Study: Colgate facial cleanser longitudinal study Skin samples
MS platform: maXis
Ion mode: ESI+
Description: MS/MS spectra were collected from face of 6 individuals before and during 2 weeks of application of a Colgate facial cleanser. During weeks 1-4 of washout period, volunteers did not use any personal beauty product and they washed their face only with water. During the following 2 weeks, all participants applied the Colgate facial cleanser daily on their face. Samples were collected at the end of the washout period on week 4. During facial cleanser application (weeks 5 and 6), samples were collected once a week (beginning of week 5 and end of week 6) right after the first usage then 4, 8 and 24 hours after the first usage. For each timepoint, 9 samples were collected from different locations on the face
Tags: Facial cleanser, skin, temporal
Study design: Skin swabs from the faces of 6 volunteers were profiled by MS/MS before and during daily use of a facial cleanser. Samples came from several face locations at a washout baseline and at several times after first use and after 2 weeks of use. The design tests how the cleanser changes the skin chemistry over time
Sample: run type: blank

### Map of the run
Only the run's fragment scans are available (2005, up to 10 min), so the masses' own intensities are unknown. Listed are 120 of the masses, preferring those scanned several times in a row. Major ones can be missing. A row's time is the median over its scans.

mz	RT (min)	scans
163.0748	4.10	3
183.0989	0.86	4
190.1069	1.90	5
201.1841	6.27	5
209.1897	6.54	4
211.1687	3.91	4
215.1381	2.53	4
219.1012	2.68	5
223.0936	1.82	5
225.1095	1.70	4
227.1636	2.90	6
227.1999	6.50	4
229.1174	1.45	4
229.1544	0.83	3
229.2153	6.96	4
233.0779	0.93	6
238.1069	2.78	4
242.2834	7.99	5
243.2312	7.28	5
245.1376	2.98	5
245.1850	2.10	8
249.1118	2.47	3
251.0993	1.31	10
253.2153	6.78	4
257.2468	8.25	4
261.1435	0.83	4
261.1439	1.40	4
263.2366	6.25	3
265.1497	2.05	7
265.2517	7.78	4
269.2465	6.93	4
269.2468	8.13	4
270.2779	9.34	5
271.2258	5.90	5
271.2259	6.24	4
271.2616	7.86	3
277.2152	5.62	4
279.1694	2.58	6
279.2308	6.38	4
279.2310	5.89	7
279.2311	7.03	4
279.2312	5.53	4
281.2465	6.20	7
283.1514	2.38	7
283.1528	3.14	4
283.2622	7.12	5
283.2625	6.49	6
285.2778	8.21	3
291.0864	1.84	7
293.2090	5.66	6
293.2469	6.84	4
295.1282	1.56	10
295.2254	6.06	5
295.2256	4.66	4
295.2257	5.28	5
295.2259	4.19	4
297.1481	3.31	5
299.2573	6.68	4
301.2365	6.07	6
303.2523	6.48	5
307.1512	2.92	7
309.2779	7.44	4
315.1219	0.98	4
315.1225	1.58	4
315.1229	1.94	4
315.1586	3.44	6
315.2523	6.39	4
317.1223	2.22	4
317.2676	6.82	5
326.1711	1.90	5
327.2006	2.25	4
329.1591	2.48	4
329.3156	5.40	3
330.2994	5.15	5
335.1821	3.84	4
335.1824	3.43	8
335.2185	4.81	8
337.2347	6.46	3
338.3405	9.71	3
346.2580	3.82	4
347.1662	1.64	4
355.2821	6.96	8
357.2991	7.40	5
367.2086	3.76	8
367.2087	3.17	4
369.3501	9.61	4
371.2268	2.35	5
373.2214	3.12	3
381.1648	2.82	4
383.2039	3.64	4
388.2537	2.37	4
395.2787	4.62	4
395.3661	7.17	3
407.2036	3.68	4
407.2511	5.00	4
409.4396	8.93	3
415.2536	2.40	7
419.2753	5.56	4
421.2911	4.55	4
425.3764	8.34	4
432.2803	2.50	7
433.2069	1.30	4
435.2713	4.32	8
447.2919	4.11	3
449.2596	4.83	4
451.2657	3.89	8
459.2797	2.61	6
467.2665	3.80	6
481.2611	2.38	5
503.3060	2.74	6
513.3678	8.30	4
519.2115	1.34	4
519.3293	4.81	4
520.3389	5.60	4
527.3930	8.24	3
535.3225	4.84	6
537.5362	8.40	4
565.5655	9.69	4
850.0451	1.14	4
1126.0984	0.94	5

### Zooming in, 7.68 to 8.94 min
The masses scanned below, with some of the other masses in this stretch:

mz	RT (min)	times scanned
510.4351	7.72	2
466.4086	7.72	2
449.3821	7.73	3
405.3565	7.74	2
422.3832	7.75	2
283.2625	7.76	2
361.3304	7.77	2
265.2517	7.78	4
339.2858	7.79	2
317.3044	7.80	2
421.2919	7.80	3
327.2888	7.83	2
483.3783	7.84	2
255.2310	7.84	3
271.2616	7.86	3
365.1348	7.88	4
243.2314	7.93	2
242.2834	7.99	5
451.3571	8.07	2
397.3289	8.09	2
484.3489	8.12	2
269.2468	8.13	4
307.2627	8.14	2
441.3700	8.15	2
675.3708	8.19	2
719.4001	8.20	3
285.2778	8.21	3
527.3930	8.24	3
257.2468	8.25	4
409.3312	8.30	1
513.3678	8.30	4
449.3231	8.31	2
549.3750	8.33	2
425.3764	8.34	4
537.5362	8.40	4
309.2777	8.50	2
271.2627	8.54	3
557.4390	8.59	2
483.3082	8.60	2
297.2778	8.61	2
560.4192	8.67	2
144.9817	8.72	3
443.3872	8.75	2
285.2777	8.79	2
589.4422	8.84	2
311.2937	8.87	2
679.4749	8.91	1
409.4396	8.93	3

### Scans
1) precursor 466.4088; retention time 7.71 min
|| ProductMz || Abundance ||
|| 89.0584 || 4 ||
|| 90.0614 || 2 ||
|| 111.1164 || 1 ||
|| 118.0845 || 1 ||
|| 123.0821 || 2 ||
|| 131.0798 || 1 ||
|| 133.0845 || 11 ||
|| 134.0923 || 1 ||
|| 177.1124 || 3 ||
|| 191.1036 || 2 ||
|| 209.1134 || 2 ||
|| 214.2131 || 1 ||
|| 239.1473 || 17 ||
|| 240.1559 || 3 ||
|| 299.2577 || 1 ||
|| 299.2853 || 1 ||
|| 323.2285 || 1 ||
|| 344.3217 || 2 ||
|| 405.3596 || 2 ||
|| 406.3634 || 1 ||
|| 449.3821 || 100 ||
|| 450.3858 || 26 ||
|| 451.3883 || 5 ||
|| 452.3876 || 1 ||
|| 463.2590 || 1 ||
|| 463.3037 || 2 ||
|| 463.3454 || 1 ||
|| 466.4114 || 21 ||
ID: Precursor loses NH3 to 449.3821. Tentative composition C25H56NO6+. Another ion of the same compound would help confirm this. (p = 0.86)

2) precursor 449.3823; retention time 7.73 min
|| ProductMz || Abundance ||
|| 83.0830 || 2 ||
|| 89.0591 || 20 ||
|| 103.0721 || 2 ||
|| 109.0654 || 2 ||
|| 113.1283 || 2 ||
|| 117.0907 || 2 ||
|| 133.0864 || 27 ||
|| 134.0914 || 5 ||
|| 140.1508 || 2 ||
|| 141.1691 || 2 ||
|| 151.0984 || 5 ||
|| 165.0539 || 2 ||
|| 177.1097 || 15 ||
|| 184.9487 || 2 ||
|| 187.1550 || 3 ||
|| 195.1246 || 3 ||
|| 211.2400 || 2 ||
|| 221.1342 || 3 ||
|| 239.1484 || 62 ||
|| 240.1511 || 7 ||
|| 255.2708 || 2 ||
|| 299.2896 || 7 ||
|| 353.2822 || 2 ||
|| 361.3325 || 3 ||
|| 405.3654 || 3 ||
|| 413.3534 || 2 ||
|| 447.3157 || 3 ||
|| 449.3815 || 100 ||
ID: Ion C25H53O6+, likely [M+H]+ of C25H52O6; structure open. A better scan would help confirm this. (p = 0.89).
Candidates for C25H52O6 [M+H]+, with the chance of each: CCCCCCCCCCCCCCCOCCOCCOCCOCCOCCO, p=32% | CCCCCCCCOCCOCCOCCOCCOCCOCCCCCCC, p=5% | CCCCCCCCCCOCCOCCOCCOCCOCCOCCCCC, p=5% | not listed, p=58%

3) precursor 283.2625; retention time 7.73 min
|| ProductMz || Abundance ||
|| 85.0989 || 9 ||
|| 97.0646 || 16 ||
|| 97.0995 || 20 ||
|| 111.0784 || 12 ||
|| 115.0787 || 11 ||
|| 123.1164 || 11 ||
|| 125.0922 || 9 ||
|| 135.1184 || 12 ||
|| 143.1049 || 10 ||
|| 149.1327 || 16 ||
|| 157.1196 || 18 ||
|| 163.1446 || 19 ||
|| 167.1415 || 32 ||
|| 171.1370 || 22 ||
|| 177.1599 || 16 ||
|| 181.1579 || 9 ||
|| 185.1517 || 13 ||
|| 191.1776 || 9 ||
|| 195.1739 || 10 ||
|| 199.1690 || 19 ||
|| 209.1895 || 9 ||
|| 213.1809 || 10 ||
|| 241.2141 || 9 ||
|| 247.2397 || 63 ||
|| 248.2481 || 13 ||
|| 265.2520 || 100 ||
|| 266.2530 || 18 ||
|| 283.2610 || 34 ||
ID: Precursor loses H2O to 265.2520. The ion is C18H35O2+. A better scan would help confirm this.

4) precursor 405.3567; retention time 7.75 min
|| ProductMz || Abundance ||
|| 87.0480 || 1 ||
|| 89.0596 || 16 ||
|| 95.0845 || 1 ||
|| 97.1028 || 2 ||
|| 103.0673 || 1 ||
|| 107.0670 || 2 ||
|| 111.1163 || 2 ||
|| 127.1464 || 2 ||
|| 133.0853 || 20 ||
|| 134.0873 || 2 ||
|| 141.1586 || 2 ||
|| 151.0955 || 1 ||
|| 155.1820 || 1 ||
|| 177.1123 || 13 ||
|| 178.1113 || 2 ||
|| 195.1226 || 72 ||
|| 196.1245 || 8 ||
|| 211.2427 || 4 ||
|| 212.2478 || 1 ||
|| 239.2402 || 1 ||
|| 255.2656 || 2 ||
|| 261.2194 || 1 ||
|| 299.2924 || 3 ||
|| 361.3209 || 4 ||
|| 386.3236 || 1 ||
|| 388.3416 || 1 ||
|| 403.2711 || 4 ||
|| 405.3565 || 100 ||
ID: Fragments: 211.2427 C15H31+, 195.1226 C8H19O5+. [M+H]+ of C23H48O5; a weak lead is 2-[2-[2-(2-pentadecoxyethoxy)ethoxy]ethoxy]ethanol, CCCCCCCCCCCCCCCOCCOCCOCCOCCO or something close to it. (p = 0.65) Likely class: Organooxygen compounds.

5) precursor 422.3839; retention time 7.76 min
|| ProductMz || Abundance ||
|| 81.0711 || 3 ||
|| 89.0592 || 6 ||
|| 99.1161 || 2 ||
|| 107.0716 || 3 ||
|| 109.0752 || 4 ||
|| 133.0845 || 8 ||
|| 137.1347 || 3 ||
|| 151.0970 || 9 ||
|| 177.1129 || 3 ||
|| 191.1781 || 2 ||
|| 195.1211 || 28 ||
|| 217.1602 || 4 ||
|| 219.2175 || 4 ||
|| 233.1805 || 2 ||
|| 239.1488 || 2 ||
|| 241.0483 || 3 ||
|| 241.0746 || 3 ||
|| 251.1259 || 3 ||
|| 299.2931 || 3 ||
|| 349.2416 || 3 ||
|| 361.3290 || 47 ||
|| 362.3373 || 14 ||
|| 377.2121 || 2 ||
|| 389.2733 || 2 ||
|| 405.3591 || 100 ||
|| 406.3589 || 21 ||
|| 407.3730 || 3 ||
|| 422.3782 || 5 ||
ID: Elutes with scan 4, and the two masses fit one molecule, C23H48O5, as [M+H]+ there and [M+NH4]+ here. That would make the ion C23H52NO5+.

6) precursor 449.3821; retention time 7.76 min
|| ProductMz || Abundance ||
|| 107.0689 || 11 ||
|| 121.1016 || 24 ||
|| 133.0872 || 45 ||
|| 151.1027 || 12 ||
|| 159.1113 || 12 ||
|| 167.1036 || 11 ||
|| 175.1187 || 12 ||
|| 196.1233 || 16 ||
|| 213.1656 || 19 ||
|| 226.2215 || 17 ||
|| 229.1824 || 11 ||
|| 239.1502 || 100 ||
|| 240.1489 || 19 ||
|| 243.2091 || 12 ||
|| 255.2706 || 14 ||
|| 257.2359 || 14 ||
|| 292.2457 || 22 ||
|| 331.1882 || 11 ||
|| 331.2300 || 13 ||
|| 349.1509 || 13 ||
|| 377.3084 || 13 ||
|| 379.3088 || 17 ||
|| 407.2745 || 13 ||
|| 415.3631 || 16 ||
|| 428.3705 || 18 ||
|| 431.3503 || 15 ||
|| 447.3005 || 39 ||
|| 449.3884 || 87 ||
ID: The ion is C25H53O6+. A better scan would help confirm this.

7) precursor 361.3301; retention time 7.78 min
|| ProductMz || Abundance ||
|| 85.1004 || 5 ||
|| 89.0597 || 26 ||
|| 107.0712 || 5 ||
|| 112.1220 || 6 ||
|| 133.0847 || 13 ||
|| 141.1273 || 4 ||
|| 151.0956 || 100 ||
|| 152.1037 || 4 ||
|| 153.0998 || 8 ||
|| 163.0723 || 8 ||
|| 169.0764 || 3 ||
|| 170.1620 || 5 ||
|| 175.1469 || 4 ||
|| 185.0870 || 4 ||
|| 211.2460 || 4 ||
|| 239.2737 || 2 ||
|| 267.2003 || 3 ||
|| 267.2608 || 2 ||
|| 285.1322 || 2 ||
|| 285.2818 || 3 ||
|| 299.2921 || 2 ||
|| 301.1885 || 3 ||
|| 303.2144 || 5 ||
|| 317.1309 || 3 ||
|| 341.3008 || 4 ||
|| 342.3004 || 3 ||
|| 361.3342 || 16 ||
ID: Ion C21H45O4+, likely [M+H]+ of C21H44O4; structure open. A better scan would help confirm this. (p = 0.90).
Candidates for C21H44O4 [M+H]+, with the chance of each: 2-[2-(2-pentadecoxyethoxy)ethoxy]ethanol, CCCCCCCCCCCCCCCOCCOCCOCCO, p=31% | not listed, p=69%

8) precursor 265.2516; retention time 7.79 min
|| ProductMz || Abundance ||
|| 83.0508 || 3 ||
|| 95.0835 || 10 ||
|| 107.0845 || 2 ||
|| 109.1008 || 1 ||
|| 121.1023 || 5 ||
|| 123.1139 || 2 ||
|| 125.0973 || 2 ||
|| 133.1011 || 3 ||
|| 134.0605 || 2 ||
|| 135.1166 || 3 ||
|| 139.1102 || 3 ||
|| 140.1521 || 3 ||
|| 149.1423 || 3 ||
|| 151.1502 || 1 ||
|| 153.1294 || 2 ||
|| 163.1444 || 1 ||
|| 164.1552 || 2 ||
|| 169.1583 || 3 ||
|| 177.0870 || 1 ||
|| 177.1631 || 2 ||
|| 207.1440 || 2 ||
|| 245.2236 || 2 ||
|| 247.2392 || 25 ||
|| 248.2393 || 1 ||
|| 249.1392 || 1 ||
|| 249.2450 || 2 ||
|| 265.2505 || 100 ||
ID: Assigned ions: 169.1583 C11H21O+, 135.1166 C10H15+, 133.1011 C10H13+. The ion is C18H33O+.

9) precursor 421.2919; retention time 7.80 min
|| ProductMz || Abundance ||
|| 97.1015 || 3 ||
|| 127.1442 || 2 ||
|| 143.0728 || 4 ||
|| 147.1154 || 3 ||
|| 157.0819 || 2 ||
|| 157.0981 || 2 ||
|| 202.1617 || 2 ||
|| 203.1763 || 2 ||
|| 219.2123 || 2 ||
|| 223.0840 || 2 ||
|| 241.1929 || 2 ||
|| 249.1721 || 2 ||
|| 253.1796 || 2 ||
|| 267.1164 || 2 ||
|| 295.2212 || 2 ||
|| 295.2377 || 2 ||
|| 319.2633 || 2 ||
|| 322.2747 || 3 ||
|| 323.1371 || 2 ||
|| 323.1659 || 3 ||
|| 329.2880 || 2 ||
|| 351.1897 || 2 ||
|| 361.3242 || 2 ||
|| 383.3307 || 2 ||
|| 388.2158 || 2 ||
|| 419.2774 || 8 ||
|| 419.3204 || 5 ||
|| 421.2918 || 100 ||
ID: Tentative composition C23H42NaO5+. Another ion of the same compound would help confirm this.

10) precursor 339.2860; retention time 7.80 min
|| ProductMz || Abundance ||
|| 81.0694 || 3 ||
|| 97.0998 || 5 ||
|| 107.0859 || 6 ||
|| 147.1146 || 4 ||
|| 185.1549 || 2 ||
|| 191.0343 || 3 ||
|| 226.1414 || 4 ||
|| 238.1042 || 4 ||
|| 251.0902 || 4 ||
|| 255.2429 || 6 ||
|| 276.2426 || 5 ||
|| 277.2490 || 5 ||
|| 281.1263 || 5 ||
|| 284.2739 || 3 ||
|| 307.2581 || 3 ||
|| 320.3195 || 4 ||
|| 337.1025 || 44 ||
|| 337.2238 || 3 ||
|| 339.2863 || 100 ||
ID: The ion is C19H40NaO3+. Another ion of the same compound would help confirm this.

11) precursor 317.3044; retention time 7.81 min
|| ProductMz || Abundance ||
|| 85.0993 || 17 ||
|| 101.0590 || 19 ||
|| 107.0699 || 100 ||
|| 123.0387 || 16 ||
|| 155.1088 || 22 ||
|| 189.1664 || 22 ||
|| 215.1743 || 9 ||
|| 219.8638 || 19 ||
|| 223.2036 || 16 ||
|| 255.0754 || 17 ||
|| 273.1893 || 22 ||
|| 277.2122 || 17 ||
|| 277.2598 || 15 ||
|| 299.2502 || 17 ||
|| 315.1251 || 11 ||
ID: The ion is C19H41O3+. A better scan would help confirm this. Much of the strong signal is not assigned to this ion.

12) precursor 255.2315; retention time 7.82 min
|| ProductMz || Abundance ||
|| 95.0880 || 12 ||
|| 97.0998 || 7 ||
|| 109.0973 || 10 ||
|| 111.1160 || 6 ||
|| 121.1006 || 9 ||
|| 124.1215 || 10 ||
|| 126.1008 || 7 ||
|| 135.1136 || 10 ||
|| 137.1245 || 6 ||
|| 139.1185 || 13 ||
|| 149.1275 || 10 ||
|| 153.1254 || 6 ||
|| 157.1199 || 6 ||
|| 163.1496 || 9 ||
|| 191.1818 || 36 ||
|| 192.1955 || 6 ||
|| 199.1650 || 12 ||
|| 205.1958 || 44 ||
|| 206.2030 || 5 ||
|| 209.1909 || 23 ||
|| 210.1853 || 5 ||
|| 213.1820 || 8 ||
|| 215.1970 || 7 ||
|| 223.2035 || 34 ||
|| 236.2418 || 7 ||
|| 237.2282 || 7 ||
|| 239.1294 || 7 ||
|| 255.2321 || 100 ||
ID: Precursor loses C2H6O to 209.1909. Peaks explained: 205.1958 C15H25+, 121.1006 C9H13+, 111.1160 C8H15+. Tentatively the lipid FA 15:1 methyl ester (C16H30O2, [M+H]+).

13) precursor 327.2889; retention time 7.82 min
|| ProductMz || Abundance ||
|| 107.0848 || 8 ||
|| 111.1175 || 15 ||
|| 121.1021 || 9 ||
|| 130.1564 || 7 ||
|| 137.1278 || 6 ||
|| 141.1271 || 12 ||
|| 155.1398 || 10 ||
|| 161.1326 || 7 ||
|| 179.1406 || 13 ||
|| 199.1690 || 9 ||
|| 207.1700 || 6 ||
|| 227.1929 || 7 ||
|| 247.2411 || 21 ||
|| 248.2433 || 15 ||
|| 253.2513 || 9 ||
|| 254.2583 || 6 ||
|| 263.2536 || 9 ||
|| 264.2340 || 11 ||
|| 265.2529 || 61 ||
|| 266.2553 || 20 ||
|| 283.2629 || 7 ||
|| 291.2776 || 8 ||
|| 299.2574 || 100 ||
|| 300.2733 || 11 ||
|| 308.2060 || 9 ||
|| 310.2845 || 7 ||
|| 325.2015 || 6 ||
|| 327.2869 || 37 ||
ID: Precursor loses C2H4 to 299.2574. Peaks explained: 299.2574 C18H35O3+, 265.2529 C18H33O+, 247.2411 C18H31+. Ion C20H39O3+, likely [M+H]+ of C20H38O3; structure open. (p = 0.81)

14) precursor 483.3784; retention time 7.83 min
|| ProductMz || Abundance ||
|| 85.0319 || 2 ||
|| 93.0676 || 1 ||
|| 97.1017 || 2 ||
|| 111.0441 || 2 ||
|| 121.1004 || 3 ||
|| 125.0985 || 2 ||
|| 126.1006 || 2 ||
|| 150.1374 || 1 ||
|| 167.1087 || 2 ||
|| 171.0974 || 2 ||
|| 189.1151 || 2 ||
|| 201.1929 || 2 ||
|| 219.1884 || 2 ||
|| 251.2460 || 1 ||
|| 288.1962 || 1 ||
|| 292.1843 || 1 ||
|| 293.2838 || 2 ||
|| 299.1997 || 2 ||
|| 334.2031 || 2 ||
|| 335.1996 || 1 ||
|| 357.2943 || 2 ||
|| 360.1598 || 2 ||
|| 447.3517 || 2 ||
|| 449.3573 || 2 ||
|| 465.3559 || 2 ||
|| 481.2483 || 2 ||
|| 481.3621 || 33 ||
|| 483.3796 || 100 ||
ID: Tentative composition C30H52NaO3+. A better scan would help confirm this.

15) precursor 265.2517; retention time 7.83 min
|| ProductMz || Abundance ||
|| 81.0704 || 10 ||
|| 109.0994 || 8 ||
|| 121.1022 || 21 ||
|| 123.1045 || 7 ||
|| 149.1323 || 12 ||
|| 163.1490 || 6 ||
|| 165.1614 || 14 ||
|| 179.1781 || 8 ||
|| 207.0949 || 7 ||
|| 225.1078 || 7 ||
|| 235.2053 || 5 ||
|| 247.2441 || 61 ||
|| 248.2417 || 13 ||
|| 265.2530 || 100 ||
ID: Assigned product ions: 235.2053 C16H27O+, 179.1781 C13H23+, 149.1323 C11H17+, 81.0704 C6H9+. Ion C18H33O+, likely [M+H]+ of C18H32O; structure open.

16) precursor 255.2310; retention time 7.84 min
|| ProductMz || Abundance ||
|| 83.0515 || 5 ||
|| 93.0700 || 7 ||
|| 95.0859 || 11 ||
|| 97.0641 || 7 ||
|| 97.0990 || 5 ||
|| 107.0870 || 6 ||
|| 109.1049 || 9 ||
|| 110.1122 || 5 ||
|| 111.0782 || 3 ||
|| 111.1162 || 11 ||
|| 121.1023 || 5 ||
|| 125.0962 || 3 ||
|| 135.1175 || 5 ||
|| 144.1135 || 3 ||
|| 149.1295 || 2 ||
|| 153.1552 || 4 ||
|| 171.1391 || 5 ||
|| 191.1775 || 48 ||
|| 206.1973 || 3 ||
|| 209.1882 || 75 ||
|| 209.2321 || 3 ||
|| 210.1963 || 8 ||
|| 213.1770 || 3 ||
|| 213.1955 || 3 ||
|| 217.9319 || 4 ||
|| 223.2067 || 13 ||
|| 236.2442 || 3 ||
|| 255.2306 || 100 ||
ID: Precursor loses C2H6O to 209.1882. Tentatively the lipid FA 15:1 methyl ester (C16H30O2, [M+H]+). A better scan would help confirm this. (p = 0.53)

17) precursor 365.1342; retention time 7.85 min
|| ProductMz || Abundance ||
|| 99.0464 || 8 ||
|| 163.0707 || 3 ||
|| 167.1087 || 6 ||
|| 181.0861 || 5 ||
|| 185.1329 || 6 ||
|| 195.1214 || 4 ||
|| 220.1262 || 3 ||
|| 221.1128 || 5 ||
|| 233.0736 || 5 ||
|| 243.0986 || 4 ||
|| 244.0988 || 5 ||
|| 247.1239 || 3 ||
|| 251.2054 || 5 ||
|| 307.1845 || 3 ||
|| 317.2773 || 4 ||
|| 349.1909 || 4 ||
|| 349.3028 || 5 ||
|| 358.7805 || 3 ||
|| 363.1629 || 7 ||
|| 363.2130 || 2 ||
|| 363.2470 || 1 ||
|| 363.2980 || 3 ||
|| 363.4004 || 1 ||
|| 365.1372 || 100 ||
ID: Tentative composition C20H22NaO5+. A better scan would help confirm this.

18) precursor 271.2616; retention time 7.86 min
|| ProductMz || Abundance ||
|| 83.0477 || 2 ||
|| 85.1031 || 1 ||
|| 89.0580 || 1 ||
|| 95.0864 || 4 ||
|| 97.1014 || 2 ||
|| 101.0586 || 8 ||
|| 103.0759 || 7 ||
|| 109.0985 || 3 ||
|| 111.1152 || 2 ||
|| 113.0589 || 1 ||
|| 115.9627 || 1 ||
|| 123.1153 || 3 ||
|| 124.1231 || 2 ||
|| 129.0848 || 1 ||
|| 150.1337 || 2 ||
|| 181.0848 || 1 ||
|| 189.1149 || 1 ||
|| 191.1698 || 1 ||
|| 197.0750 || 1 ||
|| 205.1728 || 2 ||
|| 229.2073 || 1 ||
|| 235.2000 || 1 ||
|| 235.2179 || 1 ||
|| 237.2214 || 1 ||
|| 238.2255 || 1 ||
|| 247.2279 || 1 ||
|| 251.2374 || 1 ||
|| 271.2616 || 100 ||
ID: Fragments: 103.0759 C5H11O2+, 101.0586 C5H9O2+, 97.1014 C7H13+. Ion C17H35O2+, likely [M+H]+ of C17H34O2; structure open.

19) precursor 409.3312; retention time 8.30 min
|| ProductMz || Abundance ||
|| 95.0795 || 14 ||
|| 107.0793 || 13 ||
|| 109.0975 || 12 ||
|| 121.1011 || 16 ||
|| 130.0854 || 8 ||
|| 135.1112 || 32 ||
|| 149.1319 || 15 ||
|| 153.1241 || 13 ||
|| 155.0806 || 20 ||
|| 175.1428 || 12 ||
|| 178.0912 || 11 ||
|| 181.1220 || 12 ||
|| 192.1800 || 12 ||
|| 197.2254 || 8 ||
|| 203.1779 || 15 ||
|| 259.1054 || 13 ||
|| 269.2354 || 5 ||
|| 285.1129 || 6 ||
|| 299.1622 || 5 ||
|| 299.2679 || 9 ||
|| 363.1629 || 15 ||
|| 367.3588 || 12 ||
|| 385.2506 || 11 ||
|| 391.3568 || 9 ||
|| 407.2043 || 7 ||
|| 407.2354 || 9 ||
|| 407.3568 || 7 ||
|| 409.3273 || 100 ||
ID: Fragments with one fitting formula: 149.1319 C11H17+, 121.1011 C9H13+.

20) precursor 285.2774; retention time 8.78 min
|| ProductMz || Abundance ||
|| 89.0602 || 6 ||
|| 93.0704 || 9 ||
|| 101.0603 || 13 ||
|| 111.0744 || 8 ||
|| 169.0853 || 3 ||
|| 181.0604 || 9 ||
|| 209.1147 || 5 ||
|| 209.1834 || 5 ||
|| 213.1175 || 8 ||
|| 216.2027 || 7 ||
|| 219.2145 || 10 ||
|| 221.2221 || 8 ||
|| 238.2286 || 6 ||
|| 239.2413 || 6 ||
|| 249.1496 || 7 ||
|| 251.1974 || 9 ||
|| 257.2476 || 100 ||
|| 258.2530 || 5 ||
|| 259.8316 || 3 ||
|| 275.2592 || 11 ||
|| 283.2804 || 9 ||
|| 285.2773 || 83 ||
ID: Assigned ions: 257.2476 C16H33O2+, 101.0603 C5H9O2+, 93.0704 C7H9+. [M+H]+ of C18H36O2: ethyl hexadecanoate, CCCCCCCCCCCCCCCC(=O)OCC, or an isomer much like it. (p = 0.93). Likely class: Fatty Acyls.
Candidates for C18H36O2 [M+H]+, with the chance of each: ethyl hexadecanoate, CCCCCCCCCCCCCCCC(=O)OCC, p=43% | stearic acid, CCCCCCCCCCCCCCCCCC(=O)O, p=12% | not listed, p=45%

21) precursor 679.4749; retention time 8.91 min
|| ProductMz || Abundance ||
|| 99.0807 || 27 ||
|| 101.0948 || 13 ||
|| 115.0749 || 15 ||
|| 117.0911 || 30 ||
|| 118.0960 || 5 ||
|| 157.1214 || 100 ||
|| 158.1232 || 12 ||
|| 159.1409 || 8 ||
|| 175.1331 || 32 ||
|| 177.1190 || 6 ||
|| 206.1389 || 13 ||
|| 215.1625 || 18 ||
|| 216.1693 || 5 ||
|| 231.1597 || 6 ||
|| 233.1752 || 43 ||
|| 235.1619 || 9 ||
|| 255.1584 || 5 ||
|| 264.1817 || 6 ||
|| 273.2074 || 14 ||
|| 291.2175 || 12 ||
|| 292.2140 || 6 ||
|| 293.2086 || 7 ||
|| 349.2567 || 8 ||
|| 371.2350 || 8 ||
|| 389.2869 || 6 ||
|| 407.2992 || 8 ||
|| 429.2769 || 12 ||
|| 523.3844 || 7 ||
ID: Fragments with one fitting formula: 117.0911 C6H13O2+, 99.0807 C6H11O+.

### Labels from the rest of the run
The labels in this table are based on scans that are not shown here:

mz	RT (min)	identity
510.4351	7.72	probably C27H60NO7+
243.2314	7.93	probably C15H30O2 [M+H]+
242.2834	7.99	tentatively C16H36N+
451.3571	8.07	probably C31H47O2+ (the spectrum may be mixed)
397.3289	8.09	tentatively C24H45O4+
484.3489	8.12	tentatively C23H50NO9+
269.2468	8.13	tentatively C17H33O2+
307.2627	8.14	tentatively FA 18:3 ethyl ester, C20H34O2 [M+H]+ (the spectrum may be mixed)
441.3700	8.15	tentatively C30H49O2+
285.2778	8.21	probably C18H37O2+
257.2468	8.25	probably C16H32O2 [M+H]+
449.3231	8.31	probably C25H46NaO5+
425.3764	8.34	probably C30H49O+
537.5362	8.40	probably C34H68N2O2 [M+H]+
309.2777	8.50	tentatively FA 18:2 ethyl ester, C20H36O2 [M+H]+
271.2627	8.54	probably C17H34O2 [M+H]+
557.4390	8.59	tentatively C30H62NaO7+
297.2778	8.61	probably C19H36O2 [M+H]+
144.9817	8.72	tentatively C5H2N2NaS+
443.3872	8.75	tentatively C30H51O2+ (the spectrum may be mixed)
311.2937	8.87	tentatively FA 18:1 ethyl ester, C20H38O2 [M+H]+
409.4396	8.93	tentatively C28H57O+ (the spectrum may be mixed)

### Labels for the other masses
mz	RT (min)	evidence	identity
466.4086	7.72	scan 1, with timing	probably [M+NH4]+ of the molecule that gives 449.3821 (C25H52O6), in a PEG-type series, so probably a contaminant
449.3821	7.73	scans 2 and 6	probably C25H52O6 [M+H]+, in a PEG-type series, so probably a contaminant
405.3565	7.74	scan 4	tentatively 2-[2-[2-(2-pentadecoxyethoxy)ethoxy]ethoxy]ethanol or an isomer, C23H48O5 [M+H]+, usually a lab contaminant
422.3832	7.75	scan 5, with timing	probably [M+NH4]+ of the molecule that gives 405.3565 (C23H48O5), usually a lab contaminant
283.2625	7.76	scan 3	probably C18H35O2+
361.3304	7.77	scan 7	probably C21H44O4 [M+H]+, in a PEG-type series, so probably a contaminant
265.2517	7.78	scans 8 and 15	probably C18H32O [M+H]+
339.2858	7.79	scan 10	probably C19H40NaO3+
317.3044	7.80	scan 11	probably C19H41O3+ (the spectrum may be mixed), in a PEG-type series, so probably a contaminant
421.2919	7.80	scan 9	tentatively C23H42NaO5+
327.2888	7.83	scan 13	probably C20H38O3 [M+H]+
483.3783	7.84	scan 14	tentatively C30H52NaO3+
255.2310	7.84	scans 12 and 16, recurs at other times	tentatively FA 15:1 methyl ester, C16H30O2 [M+H]+ (perhaps background, or a peak's tail)
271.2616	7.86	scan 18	probably C17H34O2 [M+H]+
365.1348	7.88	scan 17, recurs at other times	tentatively C20H22NaO5+ (perhaps background, or a peak's tail)
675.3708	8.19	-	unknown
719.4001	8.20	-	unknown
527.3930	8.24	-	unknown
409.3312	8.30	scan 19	unknown
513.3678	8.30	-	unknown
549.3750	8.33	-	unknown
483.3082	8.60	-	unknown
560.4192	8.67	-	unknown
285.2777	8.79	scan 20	ethyl hexadecanoate or an isomer, C18H36O2 [M+H]+
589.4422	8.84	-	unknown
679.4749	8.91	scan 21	unknown

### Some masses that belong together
- At 7.73 min, 2 masses probably come from one molecule, C25H52O6, in a PEG-type series, so probably a contaminant: 449.3821 [M+H]+ and 466.4086 [M+NH4]+.
- At 7.74 min, 2 masses probably come from one molecule, tentatively 2-[2-[2-(2-pentadecoxyethoxy)ethoxy]ethoxy]ethanol or an isomer (C23H48O5), usually a lab contaminant: 405.3565 [M+H]+ and 422.3832 [M+NH4]+.